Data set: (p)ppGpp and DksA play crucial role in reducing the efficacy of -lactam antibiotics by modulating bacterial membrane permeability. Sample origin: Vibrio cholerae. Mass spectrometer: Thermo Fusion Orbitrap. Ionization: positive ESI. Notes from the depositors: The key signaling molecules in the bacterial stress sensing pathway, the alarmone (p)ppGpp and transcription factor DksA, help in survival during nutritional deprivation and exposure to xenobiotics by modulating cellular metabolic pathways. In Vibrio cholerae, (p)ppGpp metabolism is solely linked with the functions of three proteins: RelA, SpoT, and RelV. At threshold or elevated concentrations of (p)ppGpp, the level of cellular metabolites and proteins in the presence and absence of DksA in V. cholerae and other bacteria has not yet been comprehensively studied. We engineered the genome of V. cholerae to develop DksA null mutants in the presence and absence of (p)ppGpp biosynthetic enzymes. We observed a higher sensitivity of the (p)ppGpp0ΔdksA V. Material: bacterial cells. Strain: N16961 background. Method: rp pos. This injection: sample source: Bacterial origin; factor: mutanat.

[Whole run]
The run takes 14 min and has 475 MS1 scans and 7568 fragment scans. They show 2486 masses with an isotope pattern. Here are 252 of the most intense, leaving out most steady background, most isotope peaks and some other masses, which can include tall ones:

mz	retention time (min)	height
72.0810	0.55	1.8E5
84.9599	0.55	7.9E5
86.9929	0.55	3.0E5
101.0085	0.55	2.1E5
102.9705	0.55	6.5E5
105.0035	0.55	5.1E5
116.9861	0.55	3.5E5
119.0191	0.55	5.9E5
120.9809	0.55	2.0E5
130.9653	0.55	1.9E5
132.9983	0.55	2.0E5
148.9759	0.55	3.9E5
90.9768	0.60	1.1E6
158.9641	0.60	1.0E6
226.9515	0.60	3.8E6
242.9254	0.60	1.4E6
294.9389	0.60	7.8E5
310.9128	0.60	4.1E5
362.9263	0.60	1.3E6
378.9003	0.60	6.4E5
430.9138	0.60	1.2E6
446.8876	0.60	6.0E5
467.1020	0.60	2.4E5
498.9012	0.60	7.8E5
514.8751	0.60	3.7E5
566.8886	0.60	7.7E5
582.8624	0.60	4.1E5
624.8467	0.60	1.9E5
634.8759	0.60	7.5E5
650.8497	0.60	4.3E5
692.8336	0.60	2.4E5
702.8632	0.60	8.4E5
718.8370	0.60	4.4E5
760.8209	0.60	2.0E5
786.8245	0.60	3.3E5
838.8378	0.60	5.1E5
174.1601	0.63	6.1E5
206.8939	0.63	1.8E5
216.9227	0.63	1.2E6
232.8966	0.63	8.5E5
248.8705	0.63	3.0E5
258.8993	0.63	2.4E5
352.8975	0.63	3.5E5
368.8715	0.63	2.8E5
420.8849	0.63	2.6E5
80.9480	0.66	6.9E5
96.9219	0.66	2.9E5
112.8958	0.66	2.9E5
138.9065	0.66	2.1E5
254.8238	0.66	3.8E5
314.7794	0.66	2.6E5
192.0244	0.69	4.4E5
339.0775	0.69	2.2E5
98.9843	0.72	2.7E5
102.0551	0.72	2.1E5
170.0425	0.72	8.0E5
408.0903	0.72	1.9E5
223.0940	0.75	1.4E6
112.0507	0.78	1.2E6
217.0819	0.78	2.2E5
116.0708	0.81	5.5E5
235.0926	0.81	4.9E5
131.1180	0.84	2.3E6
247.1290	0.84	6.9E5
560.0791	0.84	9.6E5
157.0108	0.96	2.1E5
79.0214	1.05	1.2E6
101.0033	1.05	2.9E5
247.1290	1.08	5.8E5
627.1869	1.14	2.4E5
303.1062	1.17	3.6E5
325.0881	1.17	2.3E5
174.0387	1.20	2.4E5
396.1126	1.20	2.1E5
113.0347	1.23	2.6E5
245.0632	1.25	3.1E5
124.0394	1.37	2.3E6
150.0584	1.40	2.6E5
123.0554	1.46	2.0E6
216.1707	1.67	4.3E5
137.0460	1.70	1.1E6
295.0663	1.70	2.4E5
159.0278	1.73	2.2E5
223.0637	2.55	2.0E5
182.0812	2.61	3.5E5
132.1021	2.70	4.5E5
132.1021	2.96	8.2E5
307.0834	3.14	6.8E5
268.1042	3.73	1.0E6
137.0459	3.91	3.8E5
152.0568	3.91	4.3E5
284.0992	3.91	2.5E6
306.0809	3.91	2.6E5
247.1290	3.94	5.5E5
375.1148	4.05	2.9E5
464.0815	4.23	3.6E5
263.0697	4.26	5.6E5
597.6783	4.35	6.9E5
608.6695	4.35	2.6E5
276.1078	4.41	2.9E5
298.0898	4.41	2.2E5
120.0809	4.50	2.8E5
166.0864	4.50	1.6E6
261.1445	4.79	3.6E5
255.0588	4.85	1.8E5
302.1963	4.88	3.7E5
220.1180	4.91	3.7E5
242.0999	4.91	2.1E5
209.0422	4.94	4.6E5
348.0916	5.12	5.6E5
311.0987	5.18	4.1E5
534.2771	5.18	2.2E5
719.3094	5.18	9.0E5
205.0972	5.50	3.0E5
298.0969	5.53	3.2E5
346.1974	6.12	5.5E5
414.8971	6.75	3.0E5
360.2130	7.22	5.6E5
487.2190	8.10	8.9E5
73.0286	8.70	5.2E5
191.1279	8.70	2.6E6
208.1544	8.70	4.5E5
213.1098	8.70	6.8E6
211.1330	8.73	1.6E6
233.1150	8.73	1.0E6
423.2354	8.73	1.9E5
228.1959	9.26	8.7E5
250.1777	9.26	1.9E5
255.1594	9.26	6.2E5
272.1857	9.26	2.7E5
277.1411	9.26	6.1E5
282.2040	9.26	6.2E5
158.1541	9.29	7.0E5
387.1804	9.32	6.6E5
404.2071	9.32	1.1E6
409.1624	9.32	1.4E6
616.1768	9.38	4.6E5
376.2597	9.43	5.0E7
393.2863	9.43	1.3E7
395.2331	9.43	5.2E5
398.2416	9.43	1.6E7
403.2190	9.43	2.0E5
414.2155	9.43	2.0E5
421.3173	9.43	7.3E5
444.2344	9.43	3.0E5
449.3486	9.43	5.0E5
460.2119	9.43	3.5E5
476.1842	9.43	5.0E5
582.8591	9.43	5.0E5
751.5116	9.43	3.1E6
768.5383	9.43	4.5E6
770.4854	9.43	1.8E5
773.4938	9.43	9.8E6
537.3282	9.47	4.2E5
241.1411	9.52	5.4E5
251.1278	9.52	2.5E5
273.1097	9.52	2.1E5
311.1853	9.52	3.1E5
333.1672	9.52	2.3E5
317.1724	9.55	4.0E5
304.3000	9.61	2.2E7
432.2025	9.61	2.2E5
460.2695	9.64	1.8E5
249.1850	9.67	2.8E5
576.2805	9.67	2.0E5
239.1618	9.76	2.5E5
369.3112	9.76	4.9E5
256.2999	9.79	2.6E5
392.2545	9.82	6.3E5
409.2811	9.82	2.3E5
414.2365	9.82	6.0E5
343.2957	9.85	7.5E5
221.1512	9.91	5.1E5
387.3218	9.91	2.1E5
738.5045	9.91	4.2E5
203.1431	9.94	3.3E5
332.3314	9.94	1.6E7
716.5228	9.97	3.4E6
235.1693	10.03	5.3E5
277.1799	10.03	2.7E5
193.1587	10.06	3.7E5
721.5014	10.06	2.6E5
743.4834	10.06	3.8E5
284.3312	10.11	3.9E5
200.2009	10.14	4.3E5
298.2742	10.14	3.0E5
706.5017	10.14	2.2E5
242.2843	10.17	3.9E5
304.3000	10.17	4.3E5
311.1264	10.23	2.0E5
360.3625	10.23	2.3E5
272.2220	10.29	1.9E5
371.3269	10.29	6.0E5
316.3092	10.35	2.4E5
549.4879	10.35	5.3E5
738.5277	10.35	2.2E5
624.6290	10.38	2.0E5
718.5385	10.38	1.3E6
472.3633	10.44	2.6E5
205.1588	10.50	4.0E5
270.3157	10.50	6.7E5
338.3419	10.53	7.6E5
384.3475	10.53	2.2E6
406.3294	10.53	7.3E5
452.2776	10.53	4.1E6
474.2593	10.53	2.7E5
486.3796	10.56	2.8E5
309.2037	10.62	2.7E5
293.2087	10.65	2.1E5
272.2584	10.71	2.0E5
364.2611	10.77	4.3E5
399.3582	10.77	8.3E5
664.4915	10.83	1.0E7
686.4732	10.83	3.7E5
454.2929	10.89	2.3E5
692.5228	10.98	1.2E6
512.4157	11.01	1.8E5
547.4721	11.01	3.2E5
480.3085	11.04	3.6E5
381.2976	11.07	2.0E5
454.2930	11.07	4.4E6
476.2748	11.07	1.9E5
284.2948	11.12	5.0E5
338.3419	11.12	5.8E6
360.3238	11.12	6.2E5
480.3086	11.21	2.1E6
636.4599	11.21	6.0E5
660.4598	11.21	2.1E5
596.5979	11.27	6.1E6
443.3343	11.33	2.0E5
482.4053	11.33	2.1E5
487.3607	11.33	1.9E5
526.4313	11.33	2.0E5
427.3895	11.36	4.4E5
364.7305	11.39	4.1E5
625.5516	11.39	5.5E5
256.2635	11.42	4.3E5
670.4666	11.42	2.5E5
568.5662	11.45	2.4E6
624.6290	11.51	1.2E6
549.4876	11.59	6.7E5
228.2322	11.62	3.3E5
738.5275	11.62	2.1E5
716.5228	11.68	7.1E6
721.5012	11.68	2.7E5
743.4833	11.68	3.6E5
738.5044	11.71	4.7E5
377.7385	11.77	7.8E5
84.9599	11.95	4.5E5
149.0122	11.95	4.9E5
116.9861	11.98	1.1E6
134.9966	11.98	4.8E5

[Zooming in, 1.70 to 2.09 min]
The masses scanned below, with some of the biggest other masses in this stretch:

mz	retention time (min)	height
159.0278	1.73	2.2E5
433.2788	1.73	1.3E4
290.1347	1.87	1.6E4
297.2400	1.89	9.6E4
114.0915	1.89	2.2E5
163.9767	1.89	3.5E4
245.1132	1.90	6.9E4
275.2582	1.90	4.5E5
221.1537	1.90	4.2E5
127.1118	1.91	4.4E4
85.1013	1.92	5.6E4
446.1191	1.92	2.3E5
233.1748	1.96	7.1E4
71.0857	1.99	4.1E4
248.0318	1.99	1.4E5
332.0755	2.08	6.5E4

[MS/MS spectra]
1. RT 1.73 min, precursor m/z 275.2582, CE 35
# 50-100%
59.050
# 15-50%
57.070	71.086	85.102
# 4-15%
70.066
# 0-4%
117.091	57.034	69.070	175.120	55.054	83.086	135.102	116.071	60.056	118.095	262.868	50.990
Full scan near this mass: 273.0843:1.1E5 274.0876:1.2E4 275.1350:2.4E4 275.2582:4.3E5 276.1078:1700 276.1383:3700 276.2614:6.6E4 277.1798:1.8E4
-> Ion C16H35O3+, likely [M+H]+ of C16H34O3; structure open.
Possible structures for C16H34O3 [M+H]+ (probability):
  0.11 1-(1-decoxypropan-2-yloxy)propan-2-ol, CCCCCCCCCCOCC(C)OCC(C)O
  0.08 CC(C)CCCC(C)CCOCC(C)OCC(C)O (in silico)
  0.81 none of these
Assigned peaks:
  m/z 57.070 C4H9+
  m/z 59.050 C3H7O+
  m/z 71.086 C5H11+
  m/z 85.102 C6H13+

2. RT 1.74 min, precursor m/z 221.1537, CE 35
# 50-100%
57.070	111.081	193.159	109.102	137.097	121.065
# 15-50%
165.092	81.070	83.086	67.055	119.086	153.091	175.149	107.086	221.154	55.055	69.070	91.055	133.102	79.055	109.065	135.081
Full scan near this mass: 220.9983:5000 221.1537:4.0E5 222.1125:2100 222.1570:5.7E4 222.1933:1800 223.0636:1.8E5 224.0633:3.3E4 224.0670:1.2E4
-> Composition C14H21O2+; not identified further.
Assigned peaks:
  m/z 55.055 C4H7+
  m/z 57.070 C4H9+
  m/z 67.055 C5H7+
  m/z 69.070 C5H9+
  m/z 79.055 C6H7+
  m/z 81.070 C6H9+
  m/z 83.086 C6H11+
  m/z 91.055 C7H7+
  m/z 107.086 C8H11+
  m/z 109.065 C7H9O+
  m/z 109.102 C8H13+
  m/z 111.081 C7H11O+
  m/z 119.086 C9H11+
  m/z 121.065 C8H9O+
  m/z 133.102 C10H13+ loss of C4H8O2
  m/z 135.081 C9H11O+ loss of C5H10O
  m/z 137.097 C9H13O+ loss of C5H8O
  m/z 153.091 C9H13O2+ loss of C5H8
  m/z 165.092 C10H13O2+ loss of C4H8
  m/z 175.149 C13H19+ loss of CH2O2
  m/z 193.159 C13H21O+ loss of CO
  m/z 221.154 C14H21O2+ precursor

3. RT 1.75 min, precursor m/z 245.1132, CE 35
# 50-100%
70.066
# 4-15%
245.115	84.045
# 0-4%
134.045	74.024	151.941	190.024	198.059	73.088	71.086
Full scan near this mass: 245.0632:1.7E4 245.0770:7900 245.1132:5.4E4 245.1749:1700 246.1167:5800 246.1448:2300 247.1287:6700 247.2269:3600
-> Ion C10H17N2O5+, likely [M+H]+ of C10H16N2O5; structure open.
Possible structures for C10H16N2O5 [M+H]+ (probability):
  0.17 Prolylglutamic acid, O=C(O)CCC(NC(=O)C1CCCN1)C(=O)O
  0.83 none of these
Assigned peaks:
  m/z 70.066 C4H8N+
  m/z 84.045 C4H6NO+
  m/z 245.115 C10H17N2O5+ precursor

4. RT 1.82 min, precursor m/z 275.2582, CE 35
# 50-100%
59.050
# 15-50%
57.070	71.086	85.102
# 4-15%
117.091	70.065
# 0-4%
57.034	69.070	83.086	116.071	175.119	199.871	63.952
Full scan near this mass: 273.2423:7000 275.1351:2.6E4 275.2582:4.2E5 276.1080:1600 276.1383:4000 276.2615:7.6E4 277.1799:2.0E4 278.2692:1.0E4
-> Ion C16H35O3+, likely [M+H]+ of C16H34O3; structure open.
Possible structures for C16H34O3 [M+H]+ (probability):
  0.11 1-(1-decoxypropan-2-yloxy)propan-2-ol, CCCCCCCCCCOCC(C)OCC(C)O
  0.08 CC(C)CCCC(C)CCOCC(C)OCC(C)O (in silico)
  0.81 none of these
Assigned peaks:
  m/z 57.070 C4H9+
  m/z 59.050 C3H7O+
  m/z 71.086 C5H11+
  m/z 85.102 C6H13+
  m/z 117.091 C6H13O2+

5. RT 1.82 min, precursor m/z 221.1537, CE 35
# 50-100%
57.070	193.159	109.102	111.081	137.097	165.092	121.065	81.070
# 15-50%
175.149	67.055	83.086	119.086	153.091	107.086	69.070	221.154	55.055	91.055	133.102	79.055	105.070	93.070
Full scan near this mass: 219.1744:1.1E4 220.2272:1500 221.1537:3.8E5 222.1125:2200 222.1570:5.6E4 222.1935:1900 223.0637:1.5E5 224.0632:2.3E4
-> Composition C14H21O2+; not identified further.
Assigned peaks:
  m/z 55.055 C4H7+
  m/z 57.070 C4H9+
  m/z 67.055 C5H7+
  m/z 69.070 C5H9+
  m/z 79.055 C6H7+
  m/z 81.070 C6H9+
  m/z 83.086 C6H11+
  m/z 91.055 C7H7+
  m/z 93.070 C7H9+
  m/z 105.070 C8H9+
  m/z 107.086 C8H11+
  m/z 109.102 C8H13+
  m/z 111.081 C7H11O+
  m/z 119.086 C9H11+
  m/z 121.065 C8H9O+
  m/z 133.102 C10H13+ loss of C4H8O2
  m/z 137.097 C9H13O+ loss of C5H8O
  m/z 153.091 C9H13O2+ loss of C5H8
  m/z 165.092 C10H13O2+ loss of C4H8
  m/z 175.149 C13H19+ loss of CH2O2
  m/z 193.159 C13H21O+ loss of CO
  m/z 221.154 C14H21O2+ precursor

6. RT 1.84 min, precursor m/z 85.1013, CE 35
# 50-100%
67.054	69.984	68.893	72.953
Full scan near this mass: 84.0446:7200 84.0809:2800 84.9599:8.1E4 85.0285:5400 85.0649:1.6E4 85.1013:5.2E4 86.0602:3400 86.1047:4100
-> Tentative composition C6H13+. Much of the strong signal is not assigned to this ion. The spectrum may be mixed.

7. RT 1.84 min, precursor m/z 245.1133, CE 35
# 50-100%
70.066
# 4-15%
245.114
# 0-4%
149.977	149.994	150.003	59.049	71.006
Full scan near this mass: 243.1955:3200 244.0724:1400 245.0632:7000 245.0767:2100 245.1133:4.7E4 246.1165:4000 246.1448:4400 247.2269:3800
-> Ion C10H17N2O5+, likely [M+H]+ of C10H16N2O5; structure open.
Possible structures for C10H16N2O5 [M+H]+ (probability):
  0.17 Prolylglutamic acid, O=C(O)CCC(NC(=O)C1CCCN1)C(=O)O
  0.83 none of these
Assigned peaks:
  m/z 70.066 C4H8N+
  m/z 245.114 C10H17N2O5+ precursor

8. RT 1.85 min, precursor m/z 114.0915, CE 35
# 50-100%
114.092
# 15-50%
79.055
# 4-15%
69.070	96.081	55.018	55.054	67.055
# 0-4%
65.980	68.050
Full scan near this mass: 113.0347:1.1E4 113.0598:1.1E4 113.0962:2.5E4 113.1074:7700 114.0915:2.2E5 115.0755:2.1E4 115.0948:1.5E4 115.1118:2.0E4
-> Composition C6H12NO+; not identified further.
Assigned peaks:
  m/z 55.018 C3H3O+ loss of C3H9N
  m/z 55.054 C4H7+ loss of C2H5NO
  m/z 67.055 C5H7+ loss of CH5NO
  m/z 68.050 C4H6N+ loss of C2H6O
  m/z 69.070 C5H9+ loss of CH3NO
  m/z 79.055 C6H7+ loss of H2O + NH3
  m/z 96.081 C6H10N+ loss of H2O
  m/z 114.092 C6H12NO+ precursor

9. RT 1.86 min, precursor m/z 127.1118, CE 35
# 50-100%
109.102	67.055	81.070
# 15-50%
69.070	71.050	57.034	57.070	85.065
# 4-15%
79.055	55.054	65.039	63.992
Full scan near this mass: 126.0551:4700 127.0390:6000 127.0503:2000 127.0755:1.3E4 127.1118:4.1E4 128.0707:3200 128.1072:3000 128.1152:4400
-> Ion C8H15O+, likely [M+H]+ of C8H14O; structure open.
Assigned peaks:
  m/z 55.054 C4H7+ loss of C4H8O
  m/z 57.034 C3H5O+ loss of C5H10
  m/z 57.070 C4H9+ loss of C4H6O
  m/z 65.039 C5H5+
  m/z 67.055 C5H7+ loss of C3H8O
  m/z 69.070 C5H9+ loss of C3H6O
  m/z 71.050 C4H7O+ loss of C4H8
  m/z 79.055 C6H7+
  m/z 81.070 C6H9+ loss of C2H6O
  m/z 85.065 C5H9O+ loss of C3H6
  m/z 109.102 C8H13+ loss of H2O

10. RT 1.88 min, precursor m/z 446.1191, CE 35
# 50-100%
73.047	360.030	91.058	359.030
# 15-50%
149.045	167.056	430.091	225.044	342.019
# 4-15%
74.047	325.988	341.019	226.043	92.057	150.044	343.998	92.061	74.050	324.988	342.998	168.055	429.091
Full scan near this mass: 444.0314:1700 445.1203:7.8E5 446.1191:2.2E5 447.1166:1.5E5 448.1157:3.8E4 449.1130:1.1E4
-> Likely siloxane background ion.

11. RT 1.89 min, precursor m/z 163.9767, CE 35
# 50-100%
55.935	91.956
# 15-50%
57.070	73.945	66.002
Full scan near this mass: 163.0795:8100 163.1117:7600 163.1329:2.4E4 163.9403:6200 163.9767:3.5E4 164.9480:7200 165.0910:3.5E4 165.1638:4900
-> Likely inorganic or metal-containing ion.

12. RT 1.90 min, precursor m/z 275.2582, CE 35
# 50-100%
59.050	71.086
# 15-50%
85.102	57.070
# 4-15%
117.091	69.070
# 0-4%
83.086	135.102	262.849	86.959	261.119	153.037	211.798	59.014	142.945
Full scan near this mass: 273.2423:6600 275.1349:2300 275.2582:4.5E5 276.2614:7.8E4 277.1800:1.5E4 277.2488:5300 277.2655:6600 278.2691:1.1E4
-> Ion C16H35O3+, likely [M+H]+ of C16H34O3; structure open.
Possible structures for C16H34O3 [M+H]+ (probability):
  0.11 1-(1-decoxypropan-2-yloxy)propan-2-ol, CCCCCCCCCCOCC(C)OCC(C)O
  0.08 CC(C)CCCC(C)CCOCC(C)OCC(C)O (in silico)
  0.81 none of these
Assigned peaks:
  m/z 57.070 C4H9+
  m/z 59.050 C3H7O+
  m/z 69.070 C5H9+
  m/z 71.086 C5H11+
  m/z 85.102 C6H13+
  m/z 117.091 C6H13O2+

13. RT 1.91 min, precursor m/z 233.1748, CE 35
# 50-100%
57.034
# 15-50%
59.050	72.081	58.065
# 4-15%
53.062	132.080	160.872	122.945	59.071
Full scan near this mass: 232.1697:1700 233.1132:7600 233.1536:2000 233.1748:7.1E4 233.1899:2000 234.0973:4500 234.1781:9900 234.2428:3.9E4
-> Ion C12H25O4+, likely [M+H]+ of C12H24O4; structure open. This scan alone may not settle the call.
Assigned peaks:
  m/z 57.034 C3H5O+
  m/z 59.050 C3H7O+

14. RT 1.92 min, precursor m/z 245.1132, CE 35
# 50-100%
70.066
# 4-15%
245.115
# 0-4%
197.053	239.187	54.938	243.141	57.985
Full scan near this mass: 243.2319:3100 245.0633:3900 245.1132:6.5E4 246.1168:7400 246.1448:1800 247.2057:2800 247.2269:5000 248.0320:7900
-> Tentative composition C10H17N2O5+.
Possible structures for C10H16N2O5 [M+H]+ (probability):
  0.30 Prolylglutamic acid, O=C(O)CCC(NC(=O)C1CCCN1)C(=O)O
  0.70 none of these
Assigned peaks:
  m/z 70.066 C4H8N+
  m/z 245.115 C10H17N2O5+ precursor

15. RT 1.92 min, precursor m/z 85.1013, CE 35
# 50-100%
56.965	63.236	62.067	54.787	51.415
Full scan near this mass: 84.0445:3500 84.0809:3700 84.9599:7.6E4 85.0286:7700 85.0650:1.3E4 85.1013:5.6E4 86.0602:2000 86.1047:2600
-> Tentative composition C6H13+. This scan alone may not settle the call. Much of the strong signal is not assigned to this ion. The spectrum may be mixed.

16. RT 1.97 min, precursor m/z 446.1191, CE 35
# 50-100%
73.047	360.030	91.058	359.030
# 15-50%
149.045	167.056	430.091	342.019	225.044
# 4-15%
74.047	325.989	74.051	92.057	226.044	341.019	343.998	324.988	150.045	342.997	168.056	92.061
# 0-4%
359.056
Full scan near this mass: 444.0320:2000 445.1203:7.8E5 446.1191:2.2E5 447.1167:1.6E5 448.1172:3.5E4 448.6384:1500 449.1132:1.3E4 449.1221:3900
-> Likely siloxane background ion.

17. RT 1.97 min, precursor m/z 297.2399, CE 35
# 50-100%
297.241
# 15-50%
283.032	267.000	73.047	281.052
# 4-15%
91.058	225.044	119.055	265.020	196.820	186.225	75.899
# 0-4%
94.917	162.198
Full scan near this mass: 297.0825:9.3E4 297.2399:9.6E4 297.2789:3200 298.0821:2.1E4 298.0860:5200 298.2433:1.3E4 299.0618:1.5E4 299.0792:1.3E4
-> Composition C16H34NaO3+; not identified further. Another ion of the same compound would help confirm this. Much of the strong signal is not assigned to this ion. The spectrum may be mixed.

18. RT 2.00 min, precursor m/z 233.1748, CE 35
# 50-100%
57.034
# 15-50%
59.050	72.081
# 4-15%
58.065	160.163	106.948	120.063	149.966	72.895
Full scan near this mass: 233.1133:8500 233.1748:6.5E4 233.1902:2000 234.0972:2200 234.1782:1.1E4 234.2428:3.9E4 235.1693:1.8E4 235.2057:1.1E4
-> Composition C12H25O4+; not identified further. This scan alone may not settle the call.
Assigned peaks:
  m/z 57.034 C3H5O+
  m/z 59.050 C3H7O+

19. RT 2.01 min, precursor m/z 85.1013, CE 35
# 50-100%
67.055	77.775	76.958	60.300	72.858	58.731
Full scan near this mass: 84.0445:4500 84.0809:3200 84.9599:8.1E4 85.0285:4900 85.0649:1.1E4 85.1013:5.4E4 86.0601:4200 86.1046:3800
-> Tentative composition C6H13+. This scan alone may not settle the call. Much of the strong signal is not assigned to this ion. The spectrum may be mixed.

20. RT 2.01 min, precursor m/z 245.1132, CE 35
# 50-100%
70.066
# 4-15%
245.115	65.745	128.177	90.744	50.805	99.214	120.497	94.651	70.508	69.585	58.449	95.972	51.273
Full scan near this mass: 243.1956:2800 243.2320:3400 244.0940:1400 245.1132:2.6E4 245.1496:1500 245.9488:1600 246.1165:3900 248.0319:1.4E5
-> Tentative composition C10H17N2O5+. This scan alone may not settle the call.
Possible structures for C10H16N2O5 [M+H]+ (probability):
  0.26 Prolylglutamic acid, O=C(O)CCC(NC(=O)C1CCCN1)C(=O)O
  0.74 none of these
Assigned peaks:
  m/z 70.066 C4H8N+
  m/z 245.115 C10H17N2O5+ precursor

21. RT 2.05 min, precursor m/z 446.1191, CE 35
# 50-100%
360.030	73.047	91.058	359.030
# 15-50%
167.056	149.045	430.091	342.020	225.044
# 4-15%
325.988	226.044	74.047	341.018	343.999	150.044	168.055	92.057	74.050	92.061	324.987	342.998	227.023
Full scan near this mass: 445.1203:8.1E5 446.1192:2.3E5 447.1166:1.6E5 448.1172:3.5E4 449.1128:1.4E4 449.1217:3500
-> Likely siloxane background ion.

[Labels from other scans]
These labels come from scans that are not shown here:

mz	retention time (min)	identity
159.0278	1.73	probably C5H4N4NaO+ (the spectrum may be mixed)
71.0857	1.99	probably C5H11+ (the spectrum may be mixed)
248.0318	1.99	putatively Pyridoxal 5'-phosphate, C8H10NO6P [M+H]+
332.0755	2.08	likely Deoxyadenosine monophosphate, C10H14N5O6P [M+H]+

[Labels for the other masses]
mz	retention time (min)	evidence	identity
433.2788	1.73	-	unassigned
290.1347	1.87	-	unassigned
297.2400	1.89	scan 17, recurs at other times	probably C16H34NaO3+ (the spectrum may be mixed) (perhaps background, or a peak's tail)
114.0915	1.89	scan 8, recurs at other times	C6H12NO+ (perhaps background, or a peak's tail)
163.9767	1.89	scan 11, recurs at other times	probably an inorganic or metal-containing ion (perhaps background, or a peak's tail)
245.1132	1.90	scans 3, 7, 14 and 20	probably C10H16N2O5 [M+H]+
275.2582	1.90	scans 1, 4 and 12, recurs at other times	probably C16H34O3 [M+H]+ (perhaps background, or a peak's tail)
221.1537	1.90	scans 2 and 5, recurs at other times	C14H21O2+ (perhaps background, or a peak's tail)
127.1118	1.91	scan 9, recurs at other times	probably C8H14O [M+H]+ (perhaps background, or a peak's tail)
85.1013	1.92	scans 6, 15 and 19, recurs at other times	tentatively C6H13+ (the spectrum may be mixed) (perhaps background, or a peak's tail)
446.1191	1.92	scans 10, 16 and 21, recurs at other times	probably a siloxane background ion (perhaps background, or a peak's tail)
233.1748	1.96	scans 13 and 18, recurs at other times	probably C12H24O4 [M+H]+ (perhaps background, or a peak's tail)